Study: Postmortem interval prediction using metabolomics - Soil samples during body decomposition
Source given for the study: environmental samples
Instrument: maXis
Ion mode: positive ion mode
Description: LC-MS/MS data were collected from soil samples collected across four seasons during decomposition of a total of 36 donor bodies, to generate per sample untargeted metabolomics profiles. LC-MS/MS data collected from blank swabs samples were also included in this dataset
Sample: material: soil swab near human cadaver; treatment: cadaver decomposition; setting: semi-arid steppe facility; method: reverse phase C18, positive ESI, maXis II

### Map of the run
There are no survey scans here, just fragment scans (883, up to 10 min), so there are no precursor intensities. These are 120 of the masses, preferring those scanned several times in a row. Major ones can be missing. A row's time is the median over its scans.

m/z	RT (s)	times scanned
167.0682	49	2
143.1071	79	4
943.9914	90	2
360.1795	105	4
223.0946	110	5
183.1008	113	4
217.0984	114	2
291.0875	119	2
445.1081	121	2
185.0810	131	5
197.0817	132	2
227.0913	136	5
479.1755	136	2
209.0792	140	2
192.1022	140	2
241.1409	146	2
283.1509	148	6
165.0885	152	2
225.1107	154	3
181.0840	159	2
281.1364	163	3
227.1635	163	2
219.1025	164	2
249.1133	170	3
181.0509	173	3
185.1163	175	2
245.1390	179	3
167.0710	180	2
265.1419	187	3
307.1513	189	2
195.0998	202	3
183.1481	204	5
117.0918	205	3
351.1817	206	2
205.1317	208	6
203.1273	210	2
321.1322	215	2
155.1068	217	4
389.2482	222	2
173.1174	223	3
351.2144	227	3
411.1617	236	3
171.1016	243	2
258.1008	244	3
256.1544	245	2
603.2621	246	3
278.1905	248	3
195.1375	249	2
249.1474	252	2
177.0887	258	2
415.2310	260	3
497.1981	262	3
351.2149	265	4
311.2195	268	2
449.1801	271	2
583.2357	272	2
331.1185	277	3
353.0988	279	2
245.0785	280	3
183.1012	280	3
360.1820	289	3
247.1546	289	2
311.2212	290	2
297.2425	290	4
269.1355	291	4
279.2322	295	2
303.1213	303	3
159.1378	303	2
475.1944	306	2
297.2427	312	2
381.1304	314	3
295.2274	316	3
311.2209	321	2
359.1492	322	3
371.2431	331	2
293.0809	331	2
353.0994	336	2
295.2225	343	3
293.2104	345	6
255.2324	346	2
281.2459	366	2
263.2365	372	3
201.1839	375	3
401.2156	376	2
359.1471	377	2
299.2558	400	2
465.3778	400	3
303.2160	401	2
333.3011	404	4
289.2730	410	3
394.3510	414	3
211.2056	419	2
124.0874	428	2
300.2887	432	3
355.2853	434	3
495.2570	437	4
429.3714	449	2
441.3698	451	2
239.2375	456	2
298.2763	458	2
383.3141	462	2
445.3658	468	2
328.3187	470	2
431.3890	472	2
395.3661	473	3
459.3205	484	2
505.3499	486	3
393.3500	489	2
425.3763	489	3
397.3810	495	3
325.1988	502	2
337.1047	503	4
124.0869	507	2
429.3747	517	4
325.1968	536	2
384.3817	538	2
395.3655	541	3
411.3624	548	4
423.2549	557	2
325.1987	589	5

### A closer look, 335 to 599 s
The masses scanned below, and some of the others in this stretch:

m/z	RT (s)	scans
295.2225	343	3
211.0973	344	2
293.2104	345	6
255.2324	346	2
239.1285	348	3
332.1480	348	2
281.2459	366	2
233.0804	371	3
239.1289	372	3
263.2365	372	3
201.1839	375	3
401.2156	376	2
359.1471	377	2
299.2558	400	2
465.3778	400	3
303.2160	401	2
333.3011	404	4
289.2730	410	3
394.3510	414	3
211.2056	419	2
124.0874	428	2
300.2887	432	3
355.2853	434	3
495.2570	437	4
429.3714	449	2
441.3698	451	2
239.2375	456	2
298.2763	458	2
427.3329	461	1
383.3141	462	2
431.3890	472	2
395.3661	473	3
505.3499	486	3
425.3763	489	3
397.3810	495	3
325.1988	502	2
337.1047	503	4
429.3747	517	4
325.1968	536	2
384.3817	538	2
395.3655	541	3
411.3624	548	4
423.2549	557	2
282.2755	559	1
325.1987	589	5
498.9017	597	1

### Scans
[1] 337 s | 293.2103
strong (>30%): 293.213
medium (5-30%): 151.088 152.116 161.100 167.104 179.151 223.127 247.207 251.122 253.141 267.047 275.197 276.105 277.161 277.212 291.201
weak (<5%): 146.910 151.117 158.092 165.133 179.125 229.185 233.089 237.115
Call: Tentative composition C18H29O3+. This scan alone may not settle the call.

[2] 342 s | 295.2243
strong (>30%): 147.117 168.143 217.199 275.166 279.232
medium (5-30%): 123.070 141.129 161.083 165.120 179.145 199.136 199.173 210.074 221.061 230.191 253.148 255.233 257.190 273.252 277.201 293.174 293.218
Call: Low-mass fragments fit 147.117 C11H15+, 141.129 C9H17O+.

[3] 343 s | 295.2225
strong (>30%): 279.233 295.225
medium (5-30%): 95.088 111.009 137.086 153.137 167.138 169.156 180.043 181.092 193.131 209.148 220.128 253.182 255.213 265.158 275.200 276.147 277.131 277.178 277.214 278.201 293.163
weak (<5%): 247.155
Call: Tentative composition C18H31O3+. This scan alone may not settle the call. Much of the strong signal is not assigned to this ion.

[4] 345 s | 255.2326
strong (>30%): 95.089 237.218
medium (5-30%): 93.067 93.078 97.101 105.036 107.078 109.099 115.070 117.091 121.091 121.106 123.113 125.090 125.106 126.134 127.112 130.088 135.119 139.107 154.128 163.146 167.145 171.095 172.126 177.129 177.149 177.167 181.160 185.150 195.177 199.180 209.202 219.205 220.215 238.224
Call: Low-mass fragments fit 167.145 C11H19O+, 97.101 C7H13+.

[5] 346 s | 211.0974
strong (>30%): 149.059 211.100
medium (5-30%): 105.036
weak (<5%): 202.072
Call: Likely 2-(2-Hydroxyethoxy)ethyl benzoate, O=C(OCCOCCO)c1ccccc1 (C11H14O4, [M+H]+).
Chance of each structure for C11H14O4 [M+H]+:
- 2-(2-Hydroxyethoxy)ethyl benzoate, O=C(OCCOCCO)c1ccccc1: 0.71
- other: 0.29
Fragment ions:
- 149.059: C9H9O2+ (piece *CCOC(=O)c1ccccc1)

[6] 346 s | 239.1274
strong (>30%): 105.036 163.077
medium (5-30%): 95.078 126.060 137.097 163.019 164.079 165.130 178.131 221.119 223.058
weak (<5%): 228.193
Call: Ion C13H19O4+, likely [M+H]+ of C13H18O4; structure open. Likely class: Benzene and substituted derivatives. This scan alone may not settle the call.
Chance of each structure for C13H18O4 [M+H]+:
- 1-(2-hydroxypropoxy)propan-2-yl benzoate, CC(O)COCC(C)OC(=O)c1ccccc1: 0.17
- 1-(1-hydroxypropan-2-yloxy)propan-2-yl benzoate, CC(CO)OCC(C)OC(=O)c1ccccc1: 0.08
- 2-(2-hydroxypropoxy)propyl benzoate, CC(O)COC(C)COC(=O)c1ccccc1: 0.08
- 3-(3-hydroxypropoxy)propyl benzoate, O=C(OCCCOCCCO)c1ccccc1: 0.05
- 2-(1-hydroxypropan-2-yloxy)propyl benzoate, CC(CO)OC(C)COC(=O)c1ccccc1: 0.04
- other: 0.58
Fragment ions:
- 137.097: C9H13O+
- 163.077: C10H11O2+ loss of C3H8O2
- 221.119: C13H17O3+ loss of H2O

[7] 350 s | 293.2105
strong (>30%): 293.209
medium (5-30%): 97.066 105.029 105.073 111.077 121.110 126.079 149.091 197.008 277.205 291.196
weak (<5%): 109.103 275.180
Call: The ion is C18H29O3+. This scan alone may not settle the call.

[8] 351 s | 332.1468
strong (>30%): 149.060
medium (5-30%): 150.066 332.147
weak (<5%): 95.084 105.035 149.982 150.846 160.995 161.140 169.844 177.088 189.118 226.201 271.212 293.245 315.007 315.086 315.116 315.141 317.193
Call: The ion is C18H22NO5+. This scan alone may not settle the call.
Fragment ions:
- 149.060: C9H9O2+
- 332.147: C18H22NO5+ (precursor)

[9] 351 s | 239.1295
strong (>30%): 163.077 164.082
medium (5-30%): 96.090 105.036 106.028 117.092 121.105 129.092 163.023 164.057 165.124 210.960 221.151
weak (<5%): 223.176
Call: Ion C13H19O4+, likely [M+H]+ of C13H18O4; structure open. This scan alone may not settle the call.
Fragment ions:
- 117.092: C6H13O2+
- 129.092: C7H13O2+
- 163.077: C10H11O2+ loss of C3H8O2

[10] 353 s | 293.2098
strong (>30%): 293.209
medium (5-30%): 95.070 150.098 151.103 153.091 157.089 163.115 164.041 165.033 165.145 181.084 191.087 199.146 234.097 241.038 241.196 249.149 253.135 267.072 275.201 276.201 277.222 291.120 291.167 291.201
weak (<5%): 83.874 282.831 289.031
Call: Tentative composition C18H29O3+. This scan alone may not settle the call.

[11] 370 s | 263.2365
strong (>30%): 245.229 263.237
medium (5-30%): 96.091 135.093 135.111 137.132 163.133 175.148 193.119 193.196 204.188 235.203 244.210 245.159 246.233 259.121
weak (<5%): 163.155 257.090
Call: Tentative composition C18H31O+. This scan alone may not settle the call.
Fragment ions:
- 137.132: C10H17+
- 175.148: C13H19+ loss of C5H12O
- 193.196: C14H25+ loss of C4H6O
- 235.203: C16H27O+ loss of C2H4
- 245.229: C18H29+ loss of H2O
- 263.237: C18H31O+ (precursor)

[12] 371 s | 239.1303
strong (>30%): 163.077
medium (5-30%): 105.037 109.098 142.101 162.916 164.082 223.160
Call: Candidate ion formulas, none certain: C10H23O4S+, score 0.27.

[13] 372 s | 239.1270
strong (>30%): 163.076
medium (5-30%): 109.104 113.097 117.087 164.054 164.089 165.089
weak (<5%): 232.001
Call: Ion C13H19O4+, likely [M+H]+ of C13H18O4; structure open. This scan alone may not settle the call.
Chance of each structure for C13H18O4 [M+H]+:
- 3-(3-hydroxypropoxy)propyl benzoate, O=C(OCCCOCCCO)c1ccccc1: 0.14
- 1-(2-hydroxypropoxy)propan-2-yl benzoate, CC(O)COCC(C)OC(=O)c1ccccc1: 0.07
- 1-(1-hydroxypropan-2-yloxy)propan-2-yl benzoate, CC(CO)OCC(C)OC(=O)c1ccccc1: 0.05
- 2-(2-hydroxypropoxy)propyl benzoate, CC(O)COC(C)COC(=O)c1ccccc1: 0.05
- other: 0.69
Fragment ions:
- 113.097: C7H13O+
- 163.076: C10H11O2+ loss of C3H8O2

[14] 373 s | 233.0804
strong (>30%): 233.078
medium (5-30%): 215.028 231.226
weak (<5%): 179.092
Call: The ion is C11H14NaO4+. This ion alone may not settle the call.

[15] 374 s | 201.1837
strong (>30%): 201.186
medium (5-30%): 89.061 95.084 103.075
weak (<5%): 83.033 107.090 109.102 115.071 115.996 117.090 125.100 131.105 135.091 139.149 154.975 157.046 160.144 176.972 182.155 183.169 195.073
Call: Ion C12H25O2+, likely [M+H]+ of C12H24O2; structure open.
Fragment ions:
- 95.084: C7H11+
- 103.075: C5H11O2+ loss of C7H14
- 109.102: C8H13+
- 117.090: C6H13O2+ loss of C6H12
- 131.105: C7H15O2+ loss of C5H10
- 139.149: C10H19+ loss of C2H6O2
- 201.186: C12H25O2+ (precursor)

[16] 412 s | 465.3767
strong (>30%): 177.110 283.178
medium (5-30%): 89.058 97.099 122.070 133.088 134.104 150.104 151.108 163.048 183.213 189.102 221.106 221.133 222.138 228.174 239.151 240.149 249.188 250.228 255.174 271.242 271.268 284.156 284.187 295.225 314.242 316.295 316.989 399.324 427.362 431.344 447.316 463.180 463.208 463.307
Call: Tentative composition C25H53O7+.
Chance of each structure for C25H52O7 [M+H]+:
- CCCCCCCCCCCCCOCCOCCOCCOCCOCCOCCO: 0.20
- CCCCCCCCC(CCCC)OCCOCCOCCOCCOCCOCCO: 0.07
- CCCCCCCC(CCCCC)OCCOCCOCCOCCOCCOCCO: 0.06
- CCCCCCCOCCOCCOCCOCCOCCOCCOCCCCCC: 0.05
- CCCCCCC(CCCCC)COCCOCCOCCOCCOCCOCCO: 0.05
- other: 0.57
Fragment ions:
- 183.213: C13H27+
- 239.151: C10H23O6+
- 283.178: C12H27O7+

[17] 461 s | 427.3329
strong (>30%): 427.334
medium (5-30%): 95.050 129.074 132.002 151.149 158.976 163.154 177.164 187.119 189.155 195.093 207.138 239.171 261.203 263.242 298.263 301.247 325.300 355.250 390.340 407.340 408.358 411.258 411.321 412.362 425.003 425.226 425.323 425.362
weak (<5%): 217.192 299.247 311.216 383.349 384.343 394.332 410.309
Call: Precursor loses NH3 to 410.309. Low-mass fragments fit 163.154 C6H19N4O+, 151.149 C11H19+.

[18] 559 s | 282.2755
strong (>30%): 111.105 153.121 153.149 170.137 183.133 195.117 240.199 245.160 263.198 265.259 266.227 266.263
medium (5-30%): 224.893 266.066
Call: Tentative composition C18H36NO+. This scan alone may not settle the call.

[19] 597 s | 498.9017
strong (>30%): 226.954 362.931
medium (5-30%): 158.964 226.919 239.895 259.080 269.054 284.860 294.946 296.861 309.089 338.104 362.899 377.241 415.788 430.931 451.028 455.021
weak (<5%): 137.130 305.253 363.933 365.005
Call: Reads as salt cluster ion. This scan alone may not settle the call.

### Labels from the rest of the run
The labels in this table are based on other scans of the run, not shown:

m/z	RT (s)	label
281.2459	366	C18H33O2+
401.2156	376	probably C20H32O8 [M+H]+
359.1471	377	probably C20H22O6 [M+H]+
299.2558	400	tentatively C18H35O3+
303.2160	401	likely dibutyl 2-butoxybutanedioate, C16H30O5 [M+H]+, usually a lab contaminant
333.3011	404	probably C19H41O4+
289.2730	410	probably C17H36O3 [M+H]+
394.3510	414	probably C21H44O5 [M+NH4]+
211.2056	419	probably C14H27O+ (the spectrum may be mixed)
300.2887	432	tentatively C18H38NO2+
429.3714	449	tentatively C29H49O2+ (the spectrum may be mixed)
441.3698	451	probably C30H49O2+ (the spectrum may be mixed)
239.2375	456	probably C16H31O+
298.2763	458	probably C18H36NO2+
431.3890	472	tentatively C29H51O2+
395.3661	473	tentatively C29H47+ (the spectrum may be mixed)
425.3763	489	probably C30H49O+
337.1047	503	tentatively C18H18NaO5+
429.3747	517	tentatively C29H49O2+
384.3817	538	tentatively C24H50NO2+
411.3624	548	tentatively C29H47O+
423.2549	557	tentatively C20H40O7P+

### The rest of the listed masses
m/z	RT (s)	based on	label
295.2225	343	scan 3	tentatively C18H31O3+ (the spectrum may be mixed)
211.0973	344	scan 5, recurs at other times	likely 2-(2-Hydroxyethoxy)ethyl benzoate, C11H14O4 [M+H]+, usually a lab contaminant (perhaps background, or a peak's tail)
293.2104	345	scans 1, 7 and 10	tentatively C18H29O3+
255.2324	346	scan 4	unknown
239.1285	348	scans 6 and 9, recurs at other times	probably C13H18O4 [M+H]+ (perhaps background, or a peak's tail)
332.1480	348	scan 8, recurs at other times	probably C18H22NO5+ (perhaps background, or a peak's tail)
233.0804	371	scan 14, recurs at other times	probably C11H14NaO4+ (perhaps background, or a peak's tail)
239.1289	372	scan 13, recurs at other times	probably C13H18O4 [M+H]+ (perhaps background, or a peak's tail)
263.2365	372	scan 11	tentatively C18H31O+
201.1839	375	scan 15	probably C12H24O2 [M+H]+
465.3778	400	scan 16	tentatively C25H53O7+
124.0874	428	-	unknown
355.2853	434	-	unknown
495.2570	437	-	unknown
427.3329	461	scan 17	unknown
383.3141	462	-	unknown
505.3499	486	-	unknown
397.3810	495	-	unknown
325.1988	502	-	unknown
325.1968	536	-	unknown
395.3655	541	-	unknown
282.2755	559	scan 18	tentatively C18H36NO+
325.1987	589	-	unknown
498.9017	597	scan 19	probably a salt cluster ion